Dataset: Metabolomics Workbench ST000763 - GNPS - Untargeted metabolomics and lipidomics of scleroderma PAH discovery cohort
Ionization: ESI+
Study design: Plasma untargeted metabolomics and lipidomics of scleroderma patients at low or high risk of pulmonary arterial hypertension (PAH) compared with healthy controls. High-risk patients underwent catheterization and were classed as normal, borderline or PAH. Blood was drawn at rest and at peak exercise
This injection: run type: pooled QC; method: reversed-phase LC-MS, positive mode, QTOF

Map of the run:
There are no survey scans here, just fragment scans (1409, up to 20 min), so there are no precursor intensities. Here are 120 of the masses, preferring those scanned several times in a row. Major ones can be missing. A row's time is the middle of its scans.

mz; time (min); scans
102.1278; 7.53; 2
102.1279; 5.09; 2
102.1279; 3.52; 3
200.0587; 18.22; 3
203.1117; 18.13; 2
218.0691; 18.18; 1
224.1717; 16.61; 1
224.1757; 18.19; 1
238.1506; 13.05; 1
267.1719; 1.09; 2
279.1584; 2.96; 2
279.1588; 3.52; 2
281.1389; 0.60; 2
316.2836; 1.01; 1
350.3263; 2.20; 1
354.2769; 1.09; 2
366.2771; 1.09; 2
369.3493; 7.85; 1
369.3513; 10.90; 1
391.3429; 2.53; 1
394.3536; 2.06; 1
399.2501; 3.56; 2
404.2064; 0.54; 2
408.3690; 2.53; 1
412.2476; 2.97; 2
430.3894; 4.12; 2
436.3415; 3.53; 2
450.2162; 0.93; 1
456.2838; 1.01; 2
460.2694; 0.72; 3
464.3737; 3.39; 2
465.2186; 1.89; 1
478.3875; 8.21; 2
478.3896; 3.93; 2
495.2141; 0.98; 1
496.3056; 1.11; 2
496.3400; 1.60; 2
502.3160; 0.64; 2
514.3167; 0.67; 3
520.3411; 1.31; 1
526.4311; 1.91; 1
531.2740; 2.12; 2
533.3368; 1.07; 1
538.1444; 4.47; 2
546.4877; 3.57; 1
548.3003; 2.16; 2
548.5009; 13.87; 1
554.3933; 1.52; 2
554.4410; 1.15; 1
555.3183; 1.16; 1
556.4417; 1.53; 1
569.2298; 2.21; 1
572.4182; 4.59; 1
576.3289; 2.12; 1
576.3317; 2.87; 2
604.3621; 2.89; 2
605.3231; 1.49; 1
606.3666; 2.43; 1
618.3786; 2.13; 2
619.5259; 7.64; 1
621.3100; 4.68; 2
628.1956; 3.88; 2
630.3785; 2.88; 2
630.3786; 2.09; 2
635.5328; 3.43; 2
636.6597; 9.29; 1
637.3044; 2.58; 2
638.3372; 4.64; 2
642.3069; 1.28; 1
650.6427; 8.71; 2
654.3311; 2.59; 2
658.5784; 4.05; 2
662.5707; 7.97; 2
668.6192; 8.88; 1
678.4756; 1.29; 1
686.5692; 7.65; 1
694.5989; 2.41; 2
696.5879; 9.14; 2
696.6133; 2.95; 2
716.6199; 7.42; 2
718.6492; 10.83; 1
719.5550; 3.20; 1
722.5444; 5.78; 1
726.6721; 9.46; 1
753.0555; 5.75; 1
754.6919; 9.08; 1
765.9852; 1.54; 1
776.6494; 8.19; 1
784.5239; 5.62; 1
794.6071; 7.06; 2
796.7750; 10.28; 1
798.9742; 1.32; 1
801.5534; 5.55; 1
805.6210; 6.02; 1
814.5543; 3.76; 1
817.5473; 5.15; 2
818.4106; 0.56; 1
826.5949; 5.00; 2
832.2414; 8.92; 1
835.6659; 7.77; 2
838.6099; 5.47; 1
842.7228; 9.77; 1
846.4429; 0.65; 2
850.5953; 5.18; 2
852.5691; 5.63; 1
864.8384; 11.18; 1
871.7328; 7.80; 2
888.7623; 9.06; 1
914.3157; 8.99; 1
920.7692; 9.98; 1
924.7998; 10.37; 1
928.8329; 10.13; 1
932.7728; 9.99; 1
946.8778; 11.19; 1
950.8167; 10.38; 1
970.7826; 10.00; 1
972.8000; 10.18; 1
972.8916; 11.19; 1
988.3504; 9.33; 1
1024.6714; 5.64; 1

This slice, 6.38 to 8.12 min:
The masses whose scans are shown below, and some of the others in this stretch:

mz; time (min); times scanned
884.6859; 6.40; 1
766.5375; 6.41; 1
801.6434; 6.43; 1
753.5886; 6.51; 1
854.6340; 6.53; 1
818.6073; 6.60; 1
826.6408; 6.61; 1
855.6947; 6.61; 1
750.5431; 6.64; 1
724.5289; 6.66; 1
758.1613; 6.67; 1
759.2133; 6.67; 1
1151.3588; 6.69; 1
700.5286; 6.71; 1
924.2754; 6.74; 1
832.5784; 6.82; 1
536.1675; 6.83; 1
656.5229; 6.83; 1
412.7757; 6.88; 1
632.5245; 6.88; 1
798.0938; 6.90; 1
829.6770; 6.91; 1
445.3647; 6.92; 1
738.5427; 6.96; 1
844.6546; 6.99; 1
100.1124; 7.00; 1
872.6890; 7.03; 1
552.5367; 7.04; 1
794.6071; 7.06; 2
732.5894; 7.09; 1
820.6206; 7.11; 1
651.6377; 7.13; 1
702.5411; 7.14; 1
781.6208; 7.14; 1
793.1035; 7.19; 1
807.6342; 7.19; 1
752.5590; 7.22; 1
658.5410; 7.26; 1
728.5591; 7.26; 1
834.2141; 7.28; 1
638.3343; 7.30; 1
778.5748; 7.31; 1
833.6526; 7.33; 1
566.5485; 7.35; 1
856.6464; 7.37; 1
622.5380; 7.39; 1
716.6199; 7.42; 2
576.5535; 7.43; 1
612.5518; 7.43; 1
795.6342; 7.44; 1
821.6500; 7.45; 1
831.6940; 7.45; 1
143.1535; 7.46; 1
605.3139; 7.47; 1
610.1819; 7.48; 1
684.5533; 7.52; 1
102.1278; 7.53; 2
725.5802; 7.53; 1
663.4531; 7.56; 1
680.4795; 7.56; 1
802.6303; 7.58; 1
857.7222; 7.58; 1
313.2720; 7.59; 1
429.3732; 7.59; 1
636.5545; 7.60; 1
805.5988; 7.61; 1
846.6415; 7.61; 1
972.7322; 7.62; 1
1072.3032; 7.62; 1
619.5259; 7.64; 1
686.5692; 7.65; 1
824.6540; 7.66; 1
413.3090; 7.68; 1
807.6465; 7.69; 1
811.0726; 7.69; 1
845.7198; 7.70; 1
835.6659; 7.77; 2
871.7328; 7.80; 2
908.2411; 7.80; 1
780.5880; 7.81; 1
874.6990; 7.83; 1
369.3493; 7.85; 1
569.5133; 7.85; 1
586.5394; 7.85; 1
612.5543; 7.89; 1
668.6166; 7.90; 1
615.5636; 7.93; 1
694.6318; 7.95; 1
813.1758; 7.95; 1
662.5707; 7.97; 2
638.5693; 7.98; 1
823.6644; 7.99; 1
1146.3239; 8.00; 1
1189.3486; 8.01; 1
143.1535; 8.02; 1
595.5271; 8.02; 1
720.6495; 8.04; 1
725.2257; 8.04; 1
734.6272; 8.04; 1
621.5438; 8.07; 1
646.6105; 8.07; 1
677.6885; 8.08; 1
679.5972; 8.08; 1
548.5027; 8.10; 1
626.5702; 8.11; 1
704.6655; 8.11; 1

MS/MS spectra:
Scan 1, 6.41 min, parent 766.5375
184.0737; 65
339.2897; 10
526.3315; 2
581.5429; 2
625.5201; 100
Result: Composition C43H77NO8P+; not identified further.

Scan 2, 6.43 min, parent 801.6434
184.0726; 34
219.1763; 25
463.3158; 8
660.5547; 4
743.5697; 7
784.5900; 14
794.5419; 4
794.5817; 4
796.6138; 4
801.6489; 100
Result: Tentatively the lipid SM 40:2;O3 (C45H89N2O7P, [M+H]+). This scan alone may not settle the call. Estimated probability 0.50.
Assigned peaks:
  m/z 219.1763 C15H23O+
  m/z 743.5697 C41H80N2O7P+
  m/z 801.6489 C45H90N2O7P+ precursor

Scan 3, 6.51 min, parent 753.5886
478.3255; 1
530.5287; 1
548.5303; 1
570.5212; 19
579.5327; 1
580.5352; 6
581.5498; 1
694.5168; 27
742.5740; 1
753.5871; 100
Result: Likely the lipid SM 36:1;O2 (C41H83N2O6P, [M+Na]+). Estimated probability 0.88.
Assigned peaks:
  m/z 694.5168 C38H74NNaO6P+
  m/z 753.5871 C41H83N2NaO6P+ precursor

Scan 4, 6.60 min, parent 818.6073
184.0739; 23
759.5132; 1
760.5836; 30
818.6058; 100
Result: Likely the lipid PC O-40:7 (C48H84NO7P, [M+H]+). Estimated probability 0.78.
Assigned peaks:
  m/z 184.0739 C5H15NO4P+
  m/z 760.5836 C46H81O6P+•
  m/z 818.6058 C48H85NO7P+ precursor

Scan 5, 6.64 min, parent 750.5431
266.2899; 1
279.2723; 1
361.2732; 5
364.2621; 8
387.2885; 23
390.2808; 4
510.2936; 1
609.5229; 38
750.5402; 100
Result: C43H76NO7P, [M+H]+: PE O-38:6 or an isomer (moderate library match).
Assigned peaks:
  m/z 361.2732 C23H37O3+
  m/z 364.2621 C18H39NO4P+
  m/z 387.2885 C25H39O3+
  m/z 750.5402 C43H77NO7P+ precursor

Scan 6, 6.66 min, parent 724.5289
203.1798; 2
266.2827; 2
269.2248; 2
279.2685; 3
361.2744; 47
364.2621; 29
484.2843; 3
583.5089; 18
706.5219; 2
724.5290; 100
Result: Tentatively the lipid PE O-36:5 (C41H74NO7P, [M+H]+). Estimated probability 0.59.
Assigned peaks:
  m/z 203.1798 C15H23+
  m/z 279.2685 C19H35O+
  m/z 361.2744 C23H37O3+
  m/z 364.2621 C18H39NO4P+
  m/z 484.2843 C25H43NO6P+
  m/z 583.5089 C39H67O3+
  m/z 706.5219 C41H73NO6P+
  m/z 724.5290 C41H75NO7P+ precursor

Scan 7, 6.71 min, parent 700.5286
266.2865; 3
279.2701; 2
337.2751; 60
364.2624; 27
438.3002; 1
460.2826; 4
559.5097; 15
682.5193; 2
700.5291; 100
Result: Tentatively the lipid PE O-34:3 (C39H74NO7P, [M+H]+). Estimated probability 0.58.
Assigned peaks:
  m/z 266.2865 C18H36N+
  m/z 337.2751 C21H37O3+
  m/z 364.2624 C18H39NO4P+
  m/z 460.2826 C23H43NO6P+
  m/z 559.5097 C37H67O3+
  m/z 700.5291 C39H75NO7P+ precursor

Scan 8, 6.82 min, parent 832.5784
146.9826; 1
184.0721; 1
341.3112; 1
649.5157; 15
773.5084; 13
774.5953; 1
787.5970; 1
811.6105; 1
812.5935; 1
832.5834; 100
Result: C46H84NNaO8P+; most likely C46H84NO8P as [M+Na]+. No structure assigned. Estimated probability 0.79. Likely class: Glycerophospholipids.
Assigned peaks:
  m/z 146.9826 C2H5NaO4P+
  m/z 773.5084 C43H75NaO8P+
  m/z 832.5834 C46H84NNaO8P+ precursor

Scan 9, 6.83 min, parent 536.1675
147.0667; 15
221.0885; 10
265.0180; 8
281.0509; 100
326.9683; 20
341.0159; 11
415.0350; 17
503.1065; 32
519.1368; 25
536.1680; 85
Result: Likely siloxane background ion. Estimated probability 0.95.

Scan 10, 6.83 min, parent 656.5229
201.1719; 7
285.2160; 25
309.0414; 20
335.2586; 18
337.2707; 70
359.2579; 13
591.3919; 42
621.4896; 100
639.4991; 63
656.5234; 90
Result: C41H70NO5+; most likely C41H66O5 as [M+NH4]+. No structure assigned. Estimated probability 0.95.
Assigned peaks:
  m/z 335.2586 C21H35O3+
  m/z 359.2579 C23H35O3+
  m/z 621.4896 C41H65O4+
  m/z 639.4991 C41H67O5+
  m/z 656.5234 C41H70NO5+ precursor

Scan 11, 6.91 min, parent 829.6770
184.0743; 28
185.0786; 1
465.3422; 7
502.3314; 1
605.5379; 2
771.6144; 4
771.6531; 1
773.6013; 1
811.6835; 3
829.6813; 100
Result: C47H94N2O7P+; most likely C47H93N2O7P as [M+H]+. No structure assigned. Estimated probability 0.90.
Assigned peaks:
  m/z 184.0743 C5H15NO4P+
  m/z 829.6813 C47H94N2O7P+ precursor

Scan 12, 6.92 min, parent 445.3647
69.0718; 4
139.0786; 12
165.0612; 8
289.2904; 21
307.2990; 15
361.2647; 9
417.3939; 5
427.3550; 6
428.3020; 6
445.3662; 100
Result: Composition C29H49O3+; not identified further. This scan alone may not settle the call.

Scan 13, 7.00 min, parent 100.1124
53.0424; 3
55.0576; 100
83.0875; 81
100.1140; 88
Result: Composition C6H14N+; not identified further.

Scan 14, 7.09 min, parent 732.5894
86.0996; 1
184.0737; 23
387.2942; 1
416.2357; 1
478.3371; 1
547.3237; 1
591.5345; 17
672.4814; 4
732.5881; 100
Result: [M+H]+ of PC O-33:1, C41H82NO7P (rule-based lipid annotation).
Assigned peaks:
  m/z 184.0737 C5H15NO4P+
  m/z 591.5345 C38H71O4+
  m/z 732.5881 C41H83NO7P+ precursor

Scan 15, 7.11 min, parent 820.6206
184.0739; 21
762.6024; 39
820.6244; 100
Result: Best ion formula, uncertain: C48H87NO7P+. This scan alone may not settle the call.

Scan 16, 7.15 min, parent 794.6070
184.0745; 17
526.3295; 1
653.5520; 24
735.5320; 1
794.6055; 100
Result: C46H85NO7P+; most likely C46H84NO7P as [M+H]+. No structure assigned. Estimated probability 0.84. Likely class: Glycerophospholipids.
Assigned peaks:
  m/z 184.0745 C5H15NO4P+
  m/z 794.6055 C46H85NO7P+ precursor

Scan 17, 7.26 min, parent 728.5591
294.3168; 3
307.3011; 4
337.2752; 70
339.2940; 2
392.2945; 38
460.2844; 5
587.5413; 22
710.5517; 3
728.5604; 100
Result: Tentatively the lipid PE O-36:3 (C41H78NO7P, [M+H]+). Estimated probability 0.52.
Assigned peaks:
  m/z 294.3168 C20H40N+
  m/z 307.3011 C21H39O+
  m/z 337.2752 C21H37O3+
  m/z 460.2844 C23H43NO6P+
  m/z 587.5413 C39H71O3+
  m/z 728.5604 C41H79NO7P+ precursor

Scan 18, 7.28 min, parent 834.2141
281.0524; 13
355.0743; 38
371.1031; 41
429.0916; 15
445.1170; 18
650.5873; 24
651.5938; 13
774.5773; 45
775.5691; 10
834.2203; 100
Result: Likely siloxane background ion. This scan alone may not settle the call. Estimated probability 0.93.

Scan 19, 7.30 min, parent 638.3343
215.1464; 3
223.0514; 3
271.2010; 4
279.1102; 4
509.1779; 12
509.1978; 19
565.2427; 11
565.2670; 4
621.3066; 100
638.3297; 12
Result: No formula scored well. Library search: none.

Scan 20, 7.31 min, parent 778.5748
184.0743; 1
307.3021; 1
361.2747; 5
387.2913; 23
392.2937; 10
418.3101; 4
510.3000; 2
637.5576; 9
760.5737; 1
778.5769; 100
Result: Tentatively the lipid PE O-40:6 (C45H80NO7P, [M+H]+). Estimated probability 0.55.
Assigned peaks:
  m/z 184.0743 C5H15NO4P+
  m/z 361.2747 C23H37O3+
  m/z 387.2913 C25H39O3+
  m/z 392.2937 C20H43NO4P+
  m/z 510.3000 C27H45NO6P+
  m/z 637.5576 C43H73O3+
  m/z 778.5769 C45H81NO7P+ precursor

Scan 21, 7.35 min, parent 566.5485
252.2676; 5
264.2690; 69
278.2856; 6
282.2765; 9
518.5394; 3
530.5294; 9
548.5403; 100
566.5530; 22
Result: C36H71NO3, seen as [M+H]+: Cer 18:1;O2/18:0. Belongs to ceramide.
Assigned peaks:
  m/z 264.2690 C18H34N+
  m/z 530.5294 C36H68NO+
  m/z 548.5403 C36H70NO2+
  m/z 566.5530 C36H72NO3+ precursor

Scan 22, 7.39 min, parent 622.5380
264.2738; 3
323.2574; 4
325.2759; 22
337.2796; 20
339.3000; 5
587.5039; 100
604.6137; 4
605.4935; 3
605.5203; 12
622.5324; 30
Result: Composition C38H72NO5+; not identified further. Estimated probability 1.00.
Assigned peaks:
  m/z 323.2574 C20H35O3+
  m/z 325.2759 C20H37O3+
  m/z 337.2796 C24H35N+•
  m/z 587.5039 C38H67O4+
  m/z 605.5203 C38H69O5+

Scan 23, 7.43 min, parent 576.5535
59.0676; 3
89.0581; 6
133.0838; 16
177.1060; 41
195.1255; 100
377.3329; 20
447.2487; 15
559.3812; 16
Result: Best ion formula, uncertain: C34H74NO5+. This scan alone may not settle the call.

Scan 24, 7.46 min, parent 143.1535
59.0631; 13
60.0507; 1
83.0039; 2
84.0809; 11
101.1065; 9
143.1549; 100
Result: C8H19N2+; most likely C8H18N2 as [M+H]+. No structure assigned.

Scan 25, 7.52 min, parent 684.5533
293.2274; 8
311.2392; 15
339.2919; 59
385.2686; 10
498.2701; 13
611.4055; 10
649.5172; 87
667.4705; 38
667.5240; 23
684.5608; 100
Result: Best ion formula, uncertain: C43H74NO5+.
Assigned peaks:
  m/z 293.2274 C22H29+
  m/z 311.2392 C22H31O+
  m/z 339.2919 C21H39O3+
  m/z 649.5172 C43H69O4+
  m/z 684.5608 C43H74NO5+ precursor

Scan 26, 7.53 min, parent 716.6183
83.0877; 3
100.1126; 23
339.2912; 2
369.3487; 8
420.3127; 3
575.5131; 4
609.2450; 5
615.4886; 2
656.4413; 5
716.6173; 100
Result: Best ion formula, uncertain: C45H82NO5+. Estimated probability 0.56.
Structure candidates for C45H81NO5 [M+H]+, most likely first:
  C=C=C=C=CC(CCCCC)CC(=O)OCCCCCCCCC(CCCCCCCCOC(=O)CC(C)CCCCC)OCCCCN(C)C (0.08)
  C=C=C=C=CC(CCCCC)CCOC(=O)CCCCCCCC(CCCCCCCC(=O)OCCC(C)CCCCC)OCCCCN(C)C (0.06)
  none of these (0.86)
Assigned peaks:
  m/z 100.1126 C6H14N+
  m/z 339.2912 C21H39O3+
  m/z 420.3127 C25H42NO4+
  m/z 716.6173 C45H82NO5+ precursor

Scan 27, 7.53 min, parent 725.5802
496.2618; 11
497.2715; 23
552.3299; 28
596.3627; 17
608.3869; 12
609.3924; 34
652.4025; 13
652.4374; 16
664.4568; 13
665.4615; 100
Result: Best ion formula, uncertain: C45H77N2O5+. Another ion of the same compound would help confirm this. Much of the strong signal is not assigned to this ion.

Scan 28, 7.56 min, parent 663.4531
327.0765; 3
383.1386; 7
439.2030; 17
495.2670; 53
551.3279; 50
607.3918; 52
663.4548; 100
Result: [M+H]+, C42H63O4P, CC(C)(C)c1ccc(OP(=O)(Oc2ccc(C(C)(C)C)cc2C(C)(C)C)Oc2ccc(C(C)(C)C)cc2C(C)(C)C)c(C(C)(C)C)c1, Tris(2,4-di-tert-butylphenyl)phosphate [level 2]. Compound class: Organic acids and derivatives / Organic phosphoric acids and derivatives.
Assigned peaks:
  m/z 439.2030 C26H32O4P+
  m/z 495.2670 C30H40O4P+
  m/z 551.3279 C34H48O4P+
  m/z 607.3918 C38H56O4P+
  m/z 663.4548 C42H64O4P+ precursor

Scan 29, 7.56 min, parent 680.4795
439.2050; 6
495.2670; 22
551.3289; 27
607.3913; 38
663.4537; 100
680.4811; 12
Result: Elutes with scan 28, and the two masses fit one molecule, C42H63O4P, as [M+H]+ there and [M+NH4]+ here. Likely Tris(2,4-di-tert-butylphenyl)phosphate, CC(C)(C)c1ccc(OP(=O)(Oc2ccc(C(C)(C)C)cc2C(C)(C)C)Oc2ccc(C(C)(C)C)cc2C(C)(C)C)c(C(C)(C)C)c1 (C42H63O4P, [M+NH4]+). Estimated probability 0.73. Likely class: Organic phosphoric acids and derivatives.
Structure candidates for C42H63O4P [M+NH4]+, most likely first:
  Tris(2,4-di-tert-butylphenyl)phosphate, CC(C)(C)c1ccc(OP(=O)(Oc2ccc(C(C)(C)C)cc2C(C)(C)C)Oc2ccc(C(C)(C)C)cc2C(C)(C)C)c(C(C)(C)C)c1 (0.73)
  tris(3,5-ditert-butylphenyl) phosphate, CC(C)(C)c1cc(OP(=O)(Oc2cc(C(C)(C)C)cc(C(C)(C)C)c2)Oc2cc(C(C)(C)C)cc(C(C)(C)C)c2)cc(C(C)(C)C)c1 (0.04)
  none of these (0.23)
Assigned peaks:
  m/z 439.2050 C26H32O4P+
  m/z 495.2670 C30H40O4P+
  m/z 551.3289 C34H48O4P+
  m/z 607.3913 C38H56O4P+
  m/z 663.4537 C42H64O4P+
  m/z 680.4811 C42H67NO4P+ precursor

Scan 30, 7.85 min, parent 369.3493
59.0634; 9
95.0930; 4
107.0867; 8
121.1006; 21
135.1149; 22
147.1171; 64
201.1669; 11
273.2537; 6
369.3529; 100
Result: Best ion formula, uncertain: C27H45+. This scan alone may not settle the call. Estimated probability 0.81.
Structure candidates, most likely first:
  Cholesterol, CC(C)CCCC(C)C1CCC2C3CC=C4CC(O)CCC4(C)C3CCC12C as [M+H-H2O]+ (0.05)
  C=C(CCCC(C)C)C1CCC2C3CC=C4CCCCC4(C)C3CCC12C as [M+H]+ (0.03)
  CC(C)=CCCC(C)C1CCC2C3CC=C4CCCCC4(C)C3CCC12C as [M+H]+ (0.03)
  none of these (0.89)
Assigned peaks:
  m/z 107.0867 C8H11+
  m/z 121.1006 C9H13+
  m/z 147.1171 C11H15+
  m/z 369.3529 C27H45+ precursor

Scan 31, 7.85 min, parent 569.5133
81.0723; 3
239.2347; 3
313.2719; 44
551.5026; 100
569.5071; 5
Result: Best ion formula, uncertain: C35H69O5+.
Assigned peaks:
  m/z 551.5026 C35H67O4+

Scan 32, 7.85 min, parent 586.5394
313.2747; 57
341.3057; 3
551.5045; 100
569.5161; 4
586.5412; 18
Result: [M+NH4]+ of DG 16:0_16:0, C35H68O5 (rule-based lipid annotation).
Assigned peaks:
  m/z 313.2747 C19H37O3+
  m/z 551.5045 C35H67O4+
  m/z 569.5161 C35H69O5+
  m/z 586.5412 C35H72NO5+ precursor

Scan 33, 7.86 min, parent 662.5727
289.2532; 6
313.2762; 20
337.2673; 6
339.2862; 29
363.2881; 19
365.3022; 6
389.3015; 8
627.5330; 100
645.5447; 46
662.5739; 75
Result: C41H76NO5+; most likely C41H72O5 as [M+NH4]+. No structure assigned. This scan alone may not settle the call. Estimated probability 0.77.
Assigned peaks:
  m/z 289.2532 C20H33O+
  m/z 313.2762 C19H37O3+
  m/z 627.5330 C41H71O4+
  m/z 645.5447 C41H73O5+
  m/z 662.5739 C41H76NO5+ precursor

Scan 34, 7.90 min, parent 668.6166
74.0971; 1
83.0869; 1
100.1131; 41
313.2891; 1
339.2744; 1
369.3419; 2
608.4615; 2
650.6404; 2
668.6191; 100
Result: Best ion formula, uncertain: C41H82NO5+. Estimated probability 0.53.
Assigned peaks:
  m/z 100.1131 C6H14N+
  m/z 668.6191 C41H82NO5+ precursor

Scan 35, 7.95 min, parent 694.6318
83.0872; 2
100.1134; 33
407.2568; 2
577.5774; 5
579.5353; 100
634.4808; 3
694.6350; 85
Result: Best ion formula, uncertain: C43H84NO5+. Estimated probability 0.70.
Assigned peaks:
  m/z 100.1134 C6H14N+
  m/z 579.5353 C37H71O4+
  m/z 694.6350 C43H84NO5+ precursor

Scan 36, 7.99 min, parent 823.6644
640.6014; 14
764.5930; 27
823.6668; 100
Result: [M+Na]+ of SM 41:1;O2, C46H93N2O6P. Estimated probability 0.95.
Assigned peaks:
  m/z 764.5930 C43H84NNaO6P+
  m/z 823.6668 C46H93N2NaO6P+ precursor

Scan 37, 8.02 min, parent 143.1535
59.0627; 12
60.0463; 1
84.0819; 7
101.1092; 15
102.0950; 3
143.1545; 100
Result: Best ion formula, uncertain: C8H19N2+. The call may need more than this one scan.

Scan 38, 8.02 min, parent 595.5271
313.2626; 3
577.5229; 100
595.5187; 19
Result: C37H71O5+; most likely C37H70O5 as [M+H]+. No structure assigned. Estimated probability 0.87. Likely class: Glycerolipids. This scan alone may not settle the call.
Assigned peaks:
  m/z 577.5229 C37H69O4+

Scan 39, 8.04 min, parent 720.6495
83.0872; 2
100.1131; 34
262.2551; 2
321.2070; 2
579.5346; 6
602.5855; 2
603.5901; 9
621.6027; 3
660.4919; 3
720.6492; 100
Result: C45H86NO5+; most likely C45H85NO5 as [M+H]+. No structure assigned. Estimated probability 0.70.
Structure candidates for C45H85NO5 [M+H]+, most likely first:
  CCCCCCCCC=CCCCCCCCC(=O)OCC(COCCN(CC)CC)OC(=O)CCCCCCCC=CCCCCCCCC (0.25)
  none of these (0.75)
Assigned peaks:
  m/z 100.1131 C6H14N+
  m/z 262.2551 C18H32N+
  m/z 321.2070 C19H29O4+
  m/z 579.5346 C37H71O4+
  m/z 602.5855 C40H76NO2+
  m/z 603.5901 C44H75+
  m/z 621.6027 C44H77O+
  m/z 720.6492 C45H86NO5+ precursor

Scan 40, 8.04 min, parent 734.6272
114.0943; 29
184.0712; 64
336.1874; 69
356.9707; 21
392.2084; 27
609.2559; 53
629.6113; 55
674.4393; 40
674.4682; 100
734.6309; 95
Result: No formula scored well. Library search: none.

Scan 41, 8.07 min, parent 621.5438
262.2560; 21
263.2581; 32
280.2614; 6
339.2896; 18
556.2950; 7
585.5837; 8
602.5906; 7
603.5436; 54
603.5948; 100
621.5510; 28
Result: Best ion formula, uncertain: C39H73O5+. Much of the strong signal is not assigned to this ion.

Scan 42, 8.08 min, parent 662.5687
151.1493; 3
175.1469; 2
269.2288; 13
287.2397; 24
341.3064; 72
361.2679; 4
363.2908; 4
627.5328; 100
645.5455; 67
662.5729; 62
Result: Composition C41H76NO5+; not identified further. Estimated probability 1.00.
Assigned peaks:
  m/z 269.2288 C20H29+
  m/z 287.2397 C20H31O+
  m/z 341.3064 C21H41O3+
  m/z 363.2908 C23H39O3+
  m/z 645.5455 C41H73O5+
  m/z 662.5729 C41H76NO5+ precursor

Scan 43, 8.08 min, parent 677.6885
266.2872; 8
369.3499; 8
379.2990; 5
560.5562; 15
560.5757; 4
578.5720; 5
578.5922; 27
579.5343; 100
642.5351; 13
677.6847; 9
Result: Likely inorganic or metal-containing ion. Estimated probability 0.80.

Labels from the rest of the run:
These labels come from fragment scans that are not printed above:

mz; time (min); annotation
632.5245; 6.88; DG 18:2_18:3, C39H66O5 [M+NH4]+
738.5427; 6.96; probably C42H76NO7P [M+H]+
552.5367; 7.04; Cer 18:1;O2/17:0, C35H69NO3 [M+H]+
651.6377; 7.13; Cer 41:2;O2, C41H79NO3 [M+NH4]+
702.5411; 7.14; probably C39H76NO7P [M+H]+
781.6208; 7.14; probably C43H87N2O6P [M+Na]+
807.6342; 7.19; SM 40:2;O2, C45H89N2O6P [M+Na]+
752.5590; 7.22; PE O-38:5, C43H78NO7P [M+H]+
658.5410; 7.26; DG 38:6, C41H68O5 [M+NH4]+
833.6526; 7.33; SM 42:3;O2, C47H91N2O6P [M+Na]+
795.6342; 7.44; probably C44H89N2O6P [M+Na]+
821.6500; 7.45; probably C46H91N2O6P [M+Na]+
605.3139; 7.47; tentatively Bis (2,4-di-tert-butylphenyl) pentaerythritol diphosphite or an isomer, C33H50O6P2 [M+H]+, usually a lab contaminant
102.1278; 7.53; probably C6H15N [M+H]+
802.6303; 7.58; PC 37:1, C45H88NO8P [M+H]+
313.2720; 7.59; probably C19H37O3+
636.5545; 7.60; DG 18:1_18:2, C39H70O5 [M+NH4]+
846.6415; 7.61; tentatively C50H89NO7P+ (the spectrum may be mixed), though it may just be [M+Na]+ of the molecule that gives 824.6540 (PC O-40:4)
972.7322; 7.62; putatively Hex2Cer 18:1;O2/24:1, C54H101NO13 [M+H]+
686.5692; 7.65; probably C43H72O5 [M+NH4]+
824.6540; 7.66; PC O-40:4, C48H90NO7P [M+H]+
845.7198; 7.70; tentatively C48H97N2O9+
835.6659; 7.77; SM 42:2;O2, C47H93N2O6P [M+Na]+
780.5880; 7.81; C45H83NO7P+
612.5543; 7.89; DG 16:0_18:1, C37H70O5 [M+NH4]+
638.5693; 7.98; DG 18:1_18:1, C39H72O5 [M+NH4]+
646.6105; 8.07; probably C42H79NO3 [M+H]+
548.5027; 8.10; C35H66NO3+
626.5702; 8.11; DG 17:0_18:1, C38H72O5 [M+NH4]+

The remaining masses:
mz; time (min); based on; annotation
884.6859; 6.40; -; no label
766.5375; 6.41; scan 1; probably C43H77NO8P+
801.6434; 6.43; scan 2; tentatively SM 40:2;O3, C45H89N2O7P [M+H]+
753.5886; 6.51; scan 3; likely SM 36:1;O2, C41H83N2O6P [M+Na]+
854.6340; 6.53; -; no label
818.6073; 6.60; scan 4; likely PC O-40:7, C48H84NO7P [M+H]+
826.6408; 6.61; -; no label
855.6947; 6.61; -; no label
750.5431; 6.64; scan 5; tentatively PE O-38:6 or an isomer, C43H76NO7P [M+H]+
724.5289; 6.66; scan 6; tentatively PE O-36:5, C41H74NO7P [M+H]+
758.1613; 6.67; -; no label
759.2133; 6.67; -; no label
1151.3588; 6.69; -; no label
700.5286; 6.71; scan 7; tentatively PE O-34:3, C39H74NO7P [M+H]+
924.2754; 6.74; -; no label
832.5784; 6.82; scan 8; probably C46H84NO8P [M+Na]+
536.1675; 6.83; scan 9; probably a siloxane background ion
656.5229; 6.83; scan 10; probably C41H66O5 [M+NH4]+
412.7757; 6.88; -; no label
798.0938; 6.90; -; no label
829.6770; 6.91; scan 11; probably C47H93N2O7P [M+H]+
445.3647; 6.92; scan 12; probably C29H49O3+
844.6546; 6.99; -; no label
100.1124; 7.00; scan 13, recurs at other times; probably C6H14N+ (perhaps background, or a peak's tail)
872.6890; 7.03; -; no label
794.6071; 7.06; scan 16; probably C46H84NO7P [M+H]+
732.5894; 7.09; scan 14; PC O-33:1, C41H82NO7P [M+H]+
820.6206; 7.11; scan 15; tentatively C48H87NO7P+
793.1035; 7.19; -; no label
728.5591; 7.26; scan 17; tentatively PE O-36:3, C41H78NO7P [M+H]+
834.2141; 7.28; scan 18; probably a siloxane background ion
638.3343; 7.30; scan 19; no label
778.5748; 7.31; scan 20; tentatively PE O-40:6, C45H80NO7P [M+H]+
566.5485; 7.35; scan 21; putatively Cer 18:1;O2/18:0, C36H71NO3 [M+H]+
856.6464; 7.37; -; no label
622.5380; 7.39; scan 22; C38H72NO5+
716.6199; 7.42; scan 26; tentatively C45H82NO5+
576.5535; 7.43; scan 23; tentatively C34H74NO5+
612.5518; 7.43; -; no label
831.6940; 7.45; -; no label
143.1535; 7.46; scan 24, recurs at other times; probably C8H18N2 [M+H]+ (perhaps background, or a peak's tail)
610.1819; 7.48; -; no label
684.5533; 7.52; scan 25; tentatively C43H74NO5+
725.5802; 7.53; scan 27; tentatively C45H77N2O5+ (the spectrum may be mixed)
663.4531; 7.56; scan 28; putatively Tris(2,4-di-tert-butylphenyl)phosphate, C42H63O4P [M+H]+, usually a lab contaminant
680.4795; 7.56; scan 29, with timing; probably [M+NH4]+ of the molecule that gives 663.4531 (putatively Tris(2,4-di-tert-butylphenyl)phosphate), usually a lab contaminant
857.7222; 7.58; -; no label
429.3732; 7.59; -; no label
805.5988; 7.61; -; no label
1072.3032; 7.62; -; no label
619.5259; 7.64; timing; probably [M+H]+ of the molecule that gives 636.5545 (DG 18:1_18:2)
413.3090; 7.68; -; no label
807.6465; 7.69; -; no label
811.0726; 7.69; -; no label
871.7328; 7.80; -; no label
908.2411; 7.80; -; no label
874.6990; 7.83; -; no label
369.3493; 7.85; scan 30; tentatively C27H45+
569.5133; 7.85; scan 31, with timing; probably [M+H]+ of the molecule that gives 586.5394 (DG 16:0_16:0)
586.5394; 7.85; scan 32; DG 16:0_16:0, C35H68O5 [M+NH4]+
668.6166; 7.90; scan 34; tentatively C41H82NO5+
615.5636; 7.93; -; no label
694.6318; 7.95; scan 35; tentatively C43H84NO5+
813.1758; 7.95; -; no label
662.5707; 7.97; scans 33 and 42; probably C41H72O5 [M+NH4]+
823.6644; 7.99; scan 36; SM 41:1;O2, C46H93N2O6P [M+Na]+
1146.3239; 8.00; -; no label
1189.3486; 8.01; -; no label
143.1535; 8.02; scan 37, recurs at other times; tentatively C8H19N2+ (perhaps background, or a peak's tail)
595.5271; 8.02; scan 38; probably C37H70O5 [M+H]+
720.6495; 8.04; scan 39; probably C45H85NO5 [M+H]+
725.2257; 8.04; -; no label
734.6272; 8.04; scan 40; no label
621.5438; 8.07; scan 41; tentatively C39H73O5+ (the spectrum may be mixed)
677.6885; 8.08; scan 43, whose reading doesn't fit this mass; no label
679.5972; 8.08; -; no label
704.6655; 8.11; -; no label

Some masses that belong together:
- At 7.56 min, 2 masses probably come from one molecule, putatively Tris(2,4-di-tert-butylphenyl)phosphate (C42H63O4P), usually a lab contaminant: 663.4531 [M+H]+ and 680.4795 [M+NH4]+.
- At 7.60 min, 2 masses probably come from one molecule, DG 18:1_18:2 (C39H70O5): 636.5545 [M+NH4]+ and 619.5259 [M+H]+.
- At 7.85 min, 2 masses probably come from one molecule, DG 16:0_16:0 (C35H68O5): 586.5394 [M+NH4]+ and 569.5133 [M+H]+.